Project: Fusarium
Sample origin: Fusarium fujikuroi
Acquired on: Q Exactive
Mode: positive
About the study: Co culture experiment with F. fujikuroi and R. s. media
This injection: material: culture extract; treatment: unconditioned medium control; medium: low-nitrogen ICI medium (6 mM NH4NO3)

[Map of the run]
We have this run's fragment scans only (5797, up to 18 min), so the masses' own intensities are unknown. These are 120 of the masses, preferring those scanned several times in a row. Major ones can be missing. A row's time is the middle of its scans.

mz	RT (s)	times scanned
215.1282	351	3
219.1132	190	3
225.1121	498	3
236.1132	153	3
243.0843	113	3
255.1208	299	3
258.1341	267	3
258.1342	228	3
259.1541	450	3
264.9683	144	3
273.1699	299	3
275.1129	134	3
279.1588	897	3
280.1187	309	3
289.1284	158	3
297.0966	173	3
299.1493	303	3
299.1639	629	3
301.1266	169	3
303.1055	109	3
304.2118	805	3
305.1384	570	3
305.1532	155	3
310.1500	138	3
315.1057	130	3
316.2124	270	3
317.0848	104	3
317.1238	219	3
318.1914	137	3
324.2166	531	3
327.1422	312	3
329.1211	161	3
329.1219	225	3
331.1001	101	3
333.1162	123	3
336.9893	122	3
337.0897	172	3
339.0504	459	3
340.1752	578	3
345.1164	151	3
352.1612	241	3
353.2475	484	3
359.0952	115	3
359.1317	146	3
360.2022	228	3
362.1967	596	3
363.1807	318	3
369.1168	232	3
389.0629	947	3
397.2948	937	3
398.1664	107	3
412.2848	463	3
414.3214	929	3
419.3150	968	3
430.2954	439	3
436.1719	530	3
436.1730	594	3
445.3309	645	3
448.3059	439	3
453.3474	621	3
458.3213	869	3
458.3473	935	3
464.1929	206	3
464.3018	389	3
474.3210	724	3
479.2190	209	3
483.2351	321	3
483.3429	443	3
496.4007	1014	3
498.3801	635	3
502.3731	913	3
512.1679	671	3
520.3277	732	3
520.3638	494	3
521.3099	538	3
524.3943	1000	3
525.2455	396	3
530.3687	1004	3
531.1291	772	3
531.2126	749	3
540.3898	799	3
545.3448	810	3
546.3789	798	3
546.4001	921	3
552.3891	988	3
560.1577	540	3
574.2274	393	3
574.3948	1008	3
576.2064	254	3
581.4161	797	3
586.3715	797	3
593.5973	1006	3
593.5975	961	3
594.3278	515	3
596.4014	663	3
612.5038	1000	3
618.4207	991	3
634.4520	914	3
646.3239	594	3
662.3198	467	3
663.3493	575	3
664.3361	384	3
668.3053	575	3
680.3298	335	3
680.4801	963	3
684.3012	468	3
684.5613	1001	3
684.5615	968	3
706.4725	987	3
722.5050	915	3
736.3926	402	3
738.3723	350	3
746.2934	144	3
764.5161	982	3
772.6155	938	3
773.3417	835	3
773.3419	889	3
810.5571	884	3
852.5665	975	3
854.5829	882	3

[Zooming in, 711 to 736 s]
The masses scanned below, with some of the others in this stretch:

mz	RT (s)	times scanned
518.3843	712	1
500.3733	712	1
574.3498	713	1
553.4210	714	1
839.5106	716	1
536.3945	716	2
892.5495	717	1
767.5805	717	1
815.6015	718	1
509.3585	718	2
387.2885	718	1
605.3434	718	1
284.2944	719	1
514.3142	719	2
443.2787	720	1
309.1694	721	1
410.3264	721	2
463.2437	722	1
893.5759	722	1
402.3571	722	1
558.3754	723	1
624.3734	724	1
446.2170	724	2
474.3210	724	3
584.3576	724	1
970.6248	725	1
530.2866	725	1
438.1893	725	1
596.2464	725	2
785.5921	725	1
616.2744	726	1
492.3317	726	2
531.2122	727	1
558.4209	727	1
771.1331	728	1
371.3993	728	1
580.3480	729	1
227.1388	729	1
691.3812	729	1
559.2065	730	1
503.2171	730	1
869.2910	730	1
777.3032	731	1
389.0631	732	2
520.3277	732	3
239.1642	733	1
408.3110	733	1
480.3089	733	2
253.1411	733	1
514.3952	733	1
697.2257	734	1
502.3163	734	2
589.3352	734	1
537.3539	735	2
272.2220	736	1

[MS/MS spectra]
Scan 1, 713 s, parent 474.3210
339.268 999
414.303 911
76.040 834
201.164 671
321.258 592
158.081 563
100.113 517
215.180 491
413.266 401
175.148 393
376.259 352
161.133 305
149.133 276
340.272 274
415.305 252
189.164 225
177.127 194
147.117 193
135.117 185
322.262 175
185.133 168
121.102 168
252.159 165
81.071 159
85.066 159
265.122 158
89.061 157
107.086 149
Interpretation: The ion is C28H44NO5+. Likely class: Steroids and steroid derivatives.
Annotated peaks: 414.303 C26H40NO3+ (C2H4O2 lost) | 339.268 C24H35O+ (C4H9NO4 lost) | 321.258 C24H33+ (C4H11NO5 lost) | 252.159 C14H22NO3+ | 215.180 C16H23+ | 201.164 C15H21+ | 189.164 C14H21+ | 185.133 C14H17+ | 177.127 C12H17O+ | 175.148 C13H19+ | 161.133 C12H17+ | 158.081 C7H12NO3+ | 149.133 C11H17+ | 147.117 C11H15+ | 135.117 C10H15+ | 121.102 C9H13+ | 107.086 C8H11+ | 100.113 C6H14N+ | 85.066 C5H9O+ | 81.071 C6H9+ | 76.040 C2H6NO2+

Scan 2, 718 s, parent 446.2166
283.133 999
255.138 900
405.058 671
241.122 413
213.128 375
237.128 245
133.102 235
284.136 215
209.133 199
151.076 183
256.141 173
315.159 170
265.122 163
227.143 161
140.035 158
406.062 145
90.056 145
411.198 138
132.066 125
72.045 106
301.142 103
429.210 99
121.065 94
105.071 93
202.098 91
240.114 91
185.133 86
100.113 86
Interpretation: Likely formula C24H31NO7 ([M+H]+, ion C24H32NO7+).
Annotated peaks: 315.159 C19H23O4+ (C5H9NO3 lost) | 283.133 C18H19O3+ (C6H13NO4 lost) | 265.122 C18H17O2+ (C6H15NO5 lost) | 255.138 C17H19O2+ (C7H13NO5 lost) | 241.122 C16H17O2+ | 237.128 C17H17O+ | 227.143 C16H19O+ | 213.128 C15H17O+ | 209.133 C16H17+ | 185.133 C14H17+ | 151.076 C9H11O2+ | 140.035 C6H6NO3+ | 133.102 C10H13+ | 132.066 C5H10NO3+ | 121.065 C8H9O+ | 105.071 C8H9+ | 100.113 C6H14N+ | 90.056 C3H8NO2+ | 72.045 C3H6NO+

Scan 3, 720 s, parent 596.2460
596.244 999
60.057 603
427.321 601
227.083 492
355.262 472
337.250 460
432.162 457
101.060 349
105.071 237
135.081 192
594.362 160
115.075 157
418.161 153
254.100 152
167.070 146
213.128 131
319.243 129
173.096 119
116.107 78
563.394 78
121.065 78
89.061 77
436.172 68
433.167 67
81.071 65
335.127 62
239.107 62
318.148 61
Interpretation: By mass alone: 105.071 C8H9+, 101.060 C5H9O2+, 89.061 C4H9O2+, 81.071 C6H9+. No formula scored well. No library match.

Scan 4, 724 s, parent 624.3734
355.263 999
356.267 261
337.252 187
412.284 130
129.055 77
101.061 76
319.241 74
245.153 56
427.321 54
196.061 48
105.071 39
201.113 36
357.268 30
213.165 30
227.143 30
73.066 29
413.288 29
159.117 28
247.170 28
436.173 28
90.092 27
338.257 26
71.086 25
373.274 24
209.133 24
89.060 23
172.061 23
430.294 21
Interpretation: Ion formula probably C33H54NO10+.
Annotated peaks: 427.321 C28H43O3+ (C5H11NO7 lost) | 412.284 C26H38NO3+ | 355.263 C24H35O2+ | 337.252 C24H33O+ | 319.241 C24H31+ | 245.153 C16H21O2+ | 196.061 C9H10NO4+ | 129.055 C6H9O3+ | 101.061 C5H9O2+

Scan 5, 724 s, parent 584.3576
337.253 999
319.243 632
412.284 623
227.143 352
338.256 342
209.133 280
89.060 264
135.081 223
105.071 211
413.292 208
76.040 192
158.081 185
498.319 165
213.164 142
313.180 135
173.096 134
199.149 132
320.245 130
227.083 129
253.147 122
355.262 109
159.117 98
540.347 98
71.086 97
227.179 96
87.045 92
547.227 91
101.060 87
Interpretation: Ranked ion formulas (unconfirmed): C34H50NO7+, score 0.61; C27H55NO10P+, score 0.10. Under C34H50NO7+: fragment formulas: 413.292 C23H41O6+, 412.284 C26H38NO3+, 355.262 C24H35O2+, 337.253 C24H33O+, 319.243 C24H31+, 313.180 C20H25O3+, 227.179 C17H23+, 227.143 C16H19O+, 213.164 C16H21+, 209.133 C16H17+, 199.149 C15H19+, 173.096 C12H13O+, 159.117 C12H15+, 158.081 C7H12NO3+, 135.081 C9H11O+, 105.071 C8H9+, 101.060 C5H9O2+, 87.045 C4H7O2+, 76.040 C2H6NO2+, 71.086 C5H11+. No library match.

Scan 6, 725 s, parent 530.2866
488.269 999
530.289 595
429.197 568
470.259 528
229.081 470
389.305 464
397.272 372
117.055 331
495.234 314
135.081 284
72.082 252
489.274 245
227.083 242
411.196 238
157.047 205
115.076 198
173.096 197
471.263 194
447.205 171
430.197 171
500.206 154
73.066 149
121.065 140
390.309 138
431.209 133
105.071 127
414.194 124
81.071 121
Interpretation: Ion formula probably C28H45KNO6+. Another ion of the same compound would help confirm this.

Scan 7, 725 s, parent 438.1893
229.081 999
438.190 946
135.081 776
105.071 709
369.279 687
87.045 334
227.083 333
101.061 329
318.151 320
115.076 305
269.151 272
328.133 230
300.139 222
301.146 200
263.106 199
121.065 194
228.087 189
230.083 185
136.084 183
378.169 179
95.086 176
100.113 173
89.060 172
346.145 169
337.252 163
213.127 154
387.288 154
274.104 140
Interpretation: Likely formula C25H27NO6 ([M+H]+, ion C25H28NO6+). A better scan would help confirm this.
Annotated peaks: 438.190 precursor | 378.169 C23H24NO4+ (C2H4O2 lost) | 346.145 C22H20NO3+ (C3H8O3 lost) | 328.133 C22H18NO2+ | 318.151 C21H20NO2+ (C4H8O4 lost) | 301.146 C18H21O4+ (C7H7NO2 lost) | 300.139 C21H18NO+ (C4H10O5 lost) | 263.106 C18H15O2+ (C7H13NO4 lost) | 228.087 C10H14NO5+ | 213.127 C15H17O+ | 135.081 C9H11O+ | 121.065 C8H9O+ | 115.076 C6H11O2+ | 105.071 C8H9+ | 101.061 C5H9O2+ | 100.113 C6H14N+ | 95.086 C7H11+ | 87.045 C4H7O2+

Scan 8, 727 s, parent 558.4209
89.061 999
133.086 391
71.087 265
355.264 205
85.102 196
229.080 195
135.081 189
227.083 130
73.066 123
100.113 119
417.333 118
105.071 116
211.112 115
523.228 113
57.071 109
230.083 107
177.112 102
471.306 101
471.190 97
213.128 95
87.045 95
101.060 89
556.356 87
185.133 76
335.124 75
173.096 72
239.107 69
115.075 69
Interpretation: Tentatively CCCCCCCCCOCCOCCOCCOCCOCCOCCOCCOCCOCCO or a related isomer (C27H56O10, [M+NH4]+). Likely class: Organooxygen compounds.
Candidates for C27H56O10 [M+NH4]+, with the chance of each: CCCCCCCCCOCCOCCOCCOCCOCCOCCOCCOCCOCCO (36%) | something else (64%)
Annotated peaks: 213.128 C15H17O+ | 211.112 C15H15O+ | 185.133 C14H17+ | 177.112 C8H17O4+ | 173.096 C12H13O+ | 135.081 C9H11O+ | 133.086 C6H13O3+ | 115.075 C6H11O2+ | 105.071 C8H9+ | 101.060 C5H9O2+ | 89.061 C4H9O2+ | 87.045 C4H7O2+ | 85.102 C6H13+ | 73.066 C4H9O+ | 71.087 C5H11+ | 57.071 C4H9+

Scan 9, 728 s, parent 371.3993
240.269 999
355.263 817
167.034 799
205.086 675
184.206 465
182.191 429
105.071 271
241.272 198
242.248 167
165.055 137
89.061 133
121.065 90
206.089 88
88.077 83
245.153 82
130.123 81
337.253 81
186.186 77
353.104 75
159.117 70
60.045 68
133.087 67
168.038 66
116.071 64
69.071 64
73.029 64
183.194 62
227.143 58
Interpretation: Ion formula probably C23H51N2O+. A better scan would help confirm this.

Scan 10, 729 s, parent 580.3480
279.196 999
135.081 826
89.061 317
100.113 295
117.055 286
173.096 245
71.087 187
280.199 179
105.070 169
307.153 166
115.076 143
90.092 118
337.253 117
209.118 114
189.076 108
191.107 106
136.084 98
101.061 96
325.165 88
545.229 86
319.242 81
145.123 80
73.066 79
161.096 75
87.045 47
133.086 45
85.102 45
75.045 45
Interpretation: By mass alone: 117.055 C5H9O3+, 115.076 C6H11O2+, 105.070 C8H9+, 101.061 C5H9O2+, 100.113 C6H14N+, 90.092 C4H12NO+, 89.061 C4H9O2+, 73.066 C4H9O+, 71.087 C5H11+. No formula scored well. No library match.

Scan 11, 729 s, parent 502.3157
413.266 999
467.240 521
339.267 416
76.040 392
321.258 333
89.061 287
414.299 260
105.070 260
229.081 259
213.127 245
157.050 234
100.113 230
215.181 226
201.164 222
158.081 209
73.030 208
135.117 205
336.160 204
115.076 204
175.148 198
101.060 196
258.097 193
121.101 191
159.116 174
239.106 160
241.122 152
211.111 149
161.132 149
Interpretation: Ion formula probably C29H44NO6+. Another ion of the same compound would help confirm this.
Annotated peaks: 336.160 C18H24O6+• | 321.258 C24H33+ (C5H11NO6 lost) | 258.097 C11H16NO6+ | 241.122 C16H17O2+ | 215.181 C16H23+ | 213.127 C15H17O+ | 211.111 C15H15O+ | 201.164 C15H21+ | 175.148 C13H19+ | 161.132 C12H17+ | 158.081 C7H12NO3+ | 157.050 C7H9O4+ | 135.117 C10H15+ | 121.101 C9H13+ | 115.076 C6H11O2+ | 105.070 C8H9+ | 101.060 C5H9O2+ | 100.113 C6H14N+ | 76.040 C2H6NO2+ | 73.030 C3H5O2+

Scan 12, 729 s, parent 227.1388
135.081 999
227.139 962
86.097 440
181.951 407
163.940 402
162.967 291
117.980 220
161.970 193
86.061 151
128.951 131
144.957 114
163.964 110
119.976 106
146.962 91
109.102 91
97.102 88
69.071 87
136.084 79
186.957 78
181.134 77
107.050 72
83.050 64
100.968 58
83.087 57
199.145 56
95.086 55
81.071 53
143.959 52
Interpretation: Likely formula C11H18N2O3 ([M+H]+, ion C11H19N2O3+).

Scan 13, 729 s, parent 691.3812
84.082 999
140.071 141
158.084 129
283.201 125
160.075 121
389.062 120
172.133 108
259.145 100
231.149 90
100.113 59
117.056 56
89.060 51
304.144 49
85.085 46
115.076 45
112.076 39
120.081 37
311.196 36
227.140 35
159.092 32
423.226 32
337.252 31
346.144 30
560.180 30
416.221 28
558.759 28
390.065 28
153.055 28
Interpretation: Ion formula probably C37H51N6O7+. Another ion of the same compound would help confirm this.
Annotated peaks: 283.201 C13H25N5O2+• | 259.145 C15H19N2O2+ | 231.149 C14H19N2O+ | 172.133 C9H18NO2+ | 160.075 C10H10NO+ | 158.084 C10H10N2+• | 140.071 C7H10NO2+ | 117.056 C5H9O3+ | 115.076 C6H11O2+ | 100.113 C6H14N+ | 84.082 C5H10N+

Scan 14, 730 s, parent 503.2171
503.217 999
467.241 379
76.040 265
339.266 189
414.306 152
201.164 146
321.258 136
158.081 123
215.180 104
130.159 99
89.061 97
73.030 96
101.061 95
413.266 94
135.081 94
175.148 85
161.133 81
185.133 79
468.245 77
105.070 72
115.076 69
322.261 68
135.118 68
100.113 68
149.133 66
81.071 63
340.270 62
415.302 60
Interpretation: Likely formula C26H37ClO6 ([M+Na]+, ion C26H37ClNaO6+). Likely class: Benzene and substituted derivatives. Another ion of the same compound would help confirm this.
Annotated peaks: 503.217 precursor | 467.241 C26H36NaO6+ (HCl lost) | 339.266 C22H36NaO+ (C4HClO5 lost) | 321.258 C24H33+ (C2H4ClNaO6 lost) | 215.180 C16H23+ | 201.164 C15H21+ | 185.133 C14H17+ | 175.148 C13H19+ | 161.133 C12H17+ | 149.133 C11H17+ | 135.118 C10H15+ | 135.081 C9H11O+ | 115.076 C6H11O2+ | 105.070 C8H9+ | 101.061 C5H9O2+ | 81.071 C6H9+ | 73.030 C3H5O2+

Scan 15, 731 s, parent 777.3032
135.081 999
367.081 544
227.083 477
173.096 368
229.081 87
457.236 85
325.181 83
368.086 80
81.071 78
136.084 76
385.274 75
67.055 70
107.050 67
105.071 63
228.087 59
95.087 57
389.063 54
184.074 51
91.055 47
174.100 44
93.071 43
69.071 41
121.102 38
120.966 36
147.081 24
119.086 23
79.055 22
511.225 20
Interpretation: By mass alone: 107.050 C7H7O+, 105.071 C8H9+, 95.087 C7H11+, 81.071 C6H9+, 67.055 C5H7+. No formula scored well. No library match.

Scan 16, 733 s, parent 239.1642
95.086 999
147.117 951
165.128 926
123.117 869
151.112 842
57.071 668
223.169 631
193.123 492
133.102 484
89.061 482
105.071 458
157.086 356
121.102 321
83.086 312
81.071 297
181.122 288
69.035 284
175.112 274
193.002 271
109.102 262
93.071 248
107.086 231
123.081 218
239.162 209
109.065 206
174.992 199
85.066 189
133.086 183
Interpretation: Likely formula C14H22O3 ([M+H]+, ion C14H23O3+).
Annotated peaks: 193.123 C12H17O2+ (C2H6O lost) | 181.122 C11H17O2+ (C3H6O lost) | 175.112 C12H15O+ | 165.128 C11H17O+ (C3H6O2 lost) | 157.086 C8H13O3+ (C6H10 lost) | 151.112 C10H15O+ (C4H8O2 lost) | 147.117 C11H15+ (C3H8O3 lost) | 133.102 C10H13+ (C4H10O3 lost) | 123.117 C9H15+ (C5H8O3 lost) | 123.081 C8H11O+ (C6H12O2 lost) | 121.102 C9H13+ (C5H10O3 lost) | 109.102 C8H13+ (C6H10O3 lost) | 109.065 C7H9O+ (C7H14O2 lost) | 107.086 C8H11+ (C6H12O3 lost) | 105.071 C8H9+ (C6H14O3 lost) | 95.086 C7H11+ (C7H12O3 lost) | 93.071 C7H9+ (C7H14O3 lost) | 85.066 C5H9O+ (C9H14O2 lost) | 83.086 C6H11+ (C8H12O3 lost) | 81.071 C6H9+ (C8H14O3 lost) | 69.035 C4H5O+ (C10H18O2 lost) | 57.071 C4H9+ (C10H14O3 lost)

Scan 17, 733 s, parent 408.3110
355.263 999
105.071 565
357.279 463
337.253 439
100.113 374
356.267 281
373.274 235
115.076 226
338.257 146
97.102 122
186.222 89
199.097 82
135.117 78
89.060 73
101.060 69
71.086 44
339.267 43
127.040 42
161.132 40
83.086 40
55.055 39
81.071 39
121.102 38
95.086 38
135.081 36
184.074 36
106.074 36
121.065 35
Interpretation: The ion is C24H42NO4+. Likely class: Steroids and steroid derivatives.
Annotated peaks: 373.274 C24H37O3+ (H2O + NH3 lost) | 355.263 C24H35O2+ (2 H2O + NH3 lost) | 337.253 C24H33O+ | 199.097 C10H15O4+ | 186.222 C12H28N+ | 161.132 C12H17+ | 135.117 C10H15+ | 127.040 C6H7O3+ | 115.076 C6H11O2+ | 105.071 C8H9+ | 101.060 C5H9O2+ | 97.102 C7H13+ | 71.086 C5H11+

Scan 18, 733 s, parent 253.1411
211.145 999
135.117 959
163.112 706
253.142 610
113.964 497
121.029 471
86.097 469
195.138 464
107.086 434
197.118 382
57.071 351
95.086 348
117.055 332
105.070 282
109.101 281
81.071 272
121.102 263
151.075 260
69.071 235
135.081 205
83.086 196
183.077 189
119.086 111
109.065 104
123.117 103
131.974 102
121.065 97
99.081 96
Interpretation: By mass alone: 123.117 C9H15+, 117.055 C5H9O3+, 109.101 C8H13+, 99.081 C6H11O+, 95.086 C7H11+, 86.097 C5H12N+, 83.086 C6H11+, 81.071 C6H9+, 69.071 C5H9+, 57.071 C4H9+. No formula scored well. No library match.

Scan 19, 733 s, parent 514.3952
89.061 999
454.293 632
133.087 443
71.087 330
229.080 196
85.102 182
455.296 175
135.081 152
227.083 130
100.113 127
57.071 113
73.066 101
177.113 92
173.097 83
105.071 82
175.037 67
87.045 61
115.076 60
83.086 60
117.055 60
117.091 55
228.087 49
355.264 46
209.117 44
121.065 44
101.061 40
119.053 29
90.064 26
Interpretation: Tentatively CCCCCCCCCOCCOCCOCCOCCOCCOCCOCCOCCO or a related isomer (C25H52O9, [M+NH4]+). Likely class: Organooxygen compounds.
Candidates for C25H52O9 [M+NH4]+, with the chance of each: CCCCCCCCCOCCOCCOCCOCCOCCOCCOCCOCCO (18%) | something else (82%)
Annotated peaks: 209.117 C12H17O3+ | 177.113 C8H17O4+ | 173.097 C12H13O+ | 135.081 C9H11O+ | 133.087 C6H13O3+ | 121.065 C8H9O+ | 117.091 C6H13O2+ | 117.055 C5H9O3+ | 115.076 C6H11O2+ | 105.071 C8H9+ | 101.061 C5H9O2+ | 89.061 C4H9O2+ | 87.045 C4H7O2+ | 85.102 C6H13+ | 83.086 C6H11+ | 73.066 C4H9O+ | 71.087 C5H11+ | 57.071 C4H9+

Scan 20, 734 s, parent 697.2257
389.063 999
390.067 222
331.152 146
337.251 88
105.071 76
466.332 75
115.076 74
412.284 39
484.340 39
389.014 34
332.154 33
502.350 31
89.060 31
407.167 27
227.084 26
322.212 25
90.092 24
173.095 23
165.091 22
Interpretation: By mass alone: 115.076 C6H11O2+, 105.071 C8H9+. No formula scored well. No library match.

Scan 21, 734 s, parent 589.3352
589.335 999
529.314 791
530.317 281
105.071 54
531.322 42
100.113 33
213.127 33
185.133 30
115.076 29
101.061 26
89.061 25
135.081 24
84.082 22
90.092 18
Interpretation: Likely formula C31H50O9 ([M+Na]+, ion C31H50NaO9+). Likely class: Steroids and steroid derivatives.
Annotated peaks: 589.335 precursor | 529.314 C29H46NaO7+ (C2H4O2 lost) | 105.071 C8H9+

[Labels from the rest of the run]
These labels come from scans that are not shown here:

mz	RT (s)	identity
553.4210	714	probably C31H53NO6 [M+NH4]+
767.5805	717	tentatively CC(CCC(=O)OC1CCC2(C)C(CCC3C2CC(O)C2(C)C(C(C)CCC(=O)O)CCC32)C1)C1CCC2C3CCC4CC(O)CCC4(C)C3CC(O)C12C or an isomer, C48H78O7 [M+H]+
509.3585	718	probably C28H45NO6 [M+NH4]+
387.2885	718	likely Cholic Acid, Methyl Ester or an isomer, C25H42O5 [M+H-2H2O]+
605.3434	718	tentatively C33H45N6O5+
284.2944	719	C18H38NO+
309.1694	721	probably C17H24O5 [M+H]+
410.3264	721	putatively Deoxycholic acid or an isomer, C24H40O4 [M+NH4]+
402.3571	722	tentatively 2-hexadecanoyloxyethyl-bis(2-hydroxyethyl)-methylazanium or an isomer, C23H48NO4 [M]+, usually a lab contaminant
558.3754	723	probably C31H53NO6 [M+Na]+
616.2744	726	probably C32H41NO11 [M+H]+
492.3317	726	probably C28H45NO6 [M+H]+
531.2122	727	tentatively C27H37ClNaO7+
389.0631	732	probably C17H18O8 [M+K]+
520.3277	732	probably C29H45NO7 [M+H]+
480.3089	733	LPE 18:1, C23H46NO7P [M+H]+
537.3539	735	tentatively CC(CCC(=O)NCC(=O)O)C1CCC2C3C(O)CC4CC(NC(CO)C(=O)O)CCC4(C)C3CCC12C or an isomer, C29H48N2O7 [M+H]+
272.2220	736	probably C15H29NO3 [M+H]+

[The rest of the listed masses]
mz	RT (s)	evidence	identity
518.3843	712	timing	probably [M+H-H2O]+ of the molecule that gives 553.4210 (C31H53NO6)
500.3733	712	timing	probably [M+H-2H2O]+ of the molecule that gives 553.4210 (C31H53NO6)
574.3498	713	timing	probably [M+K]+ of the molecule that gives 553.4210 (C31H53NO6)
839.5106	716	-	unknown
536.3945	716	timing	probably [M+H]+ of the molecule that gives 553.4210 (C31H53NO6)
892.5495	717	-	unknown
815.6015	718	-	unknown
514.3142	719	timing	probably [M+Na]+ of the molecule that gives 509.3585 (C28H45NO6)
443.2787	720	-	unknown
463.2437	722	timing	probably [M+NH4]+ of the molecule that gives 446.2170 (C24H31NO7)
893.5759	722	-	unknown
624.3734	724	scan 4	tentatively C33H54NO10+
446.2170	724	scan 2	probably C24H31NO7 [M+H]+
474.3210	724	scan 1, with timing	probably [M+H-H2O]+ of the molecule that gives 492.3317 (C28H45NO6)
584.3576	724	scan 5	unknown
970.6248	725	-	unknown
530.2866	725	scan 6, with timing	probably [M+K]+ of the molecule that gives 492.3317 (C28H45NO6)
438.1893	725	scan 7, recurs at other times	probably C25H27NO6 [M+H]+ (perhaps background, or a peak's tail)
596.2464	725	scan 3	unknown
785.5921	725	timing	probably [2M+H]+ of the molecule that gives 410.3264 (putatively Deoxycholic acid or an isomer)
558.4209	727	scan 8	tentatively CCCCCCCCCOCCOCCOCCOCCOCCOCCOCCOCCOCCO or an isomer, C27H56O10 [M+NH4]+, usually a lab contaminant
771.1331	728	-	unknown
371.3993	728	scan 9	tentatively C23H51N2O+
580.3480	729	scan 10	unknown
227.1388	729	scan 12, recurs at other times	probably C11H18N2O3 [M+H]+ (perhaps background, or a peak's tail)
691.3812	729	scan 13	tentatively C37H51N6O7+
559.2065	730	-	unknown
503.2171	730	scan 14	probably C26H37ClO6 [M+Na]+
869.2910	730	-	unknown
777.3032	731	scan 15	unknown
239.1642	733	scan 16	probably C14H22O3 [M+H]+
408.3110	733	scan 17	C24H42NO4+
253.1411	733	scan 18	unknown
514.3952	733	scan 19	tentatively CCCCCCCCCOCCOCCOCCOCCOCCOCCOCCOCCO or an isomer, C25H52O9 [M+NH4]+, usually a lab contaminant
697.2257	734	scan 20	unknown
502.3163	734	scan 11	tentatively C29H44NO6+
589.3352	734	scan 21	probably C31H50O9 [M+Na]+

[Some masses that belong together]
- At 714 s, 5 masses probably come from one molecule, C31H53NO6: 553.4210 [M+NH4]+, 536.3945 [M+H]+, 574.3498 [M+K]+, 518.3843 [M+H-H2O]+ and 500.3733 [M+H-2H2O]+.
- At 718 s, 2 masses probably come from one molecule, C28H45NO6: 509.3585 [M+NH4]+ and 514.3142 [M+Na]+.
- At 721 s, 2 masses probably come from one molecule, putatively Deoxycholic acid or an isomer (C24H40O4): 410.3264 [M+NH4]+ and 785.5921 [2M+H]+.
- At 724 s, 2 masses probably come from one molecule, C24H31NO7: 446.2170 [M+H]+ and 463.2437 [M+NH4]+.
- At 726 s, 3 masses probably come from one molecule, C28H45NO6: 492.3317 [M+H]+, 530.2866 [M+K]+ and 474.3210 [M+H-H2O]+.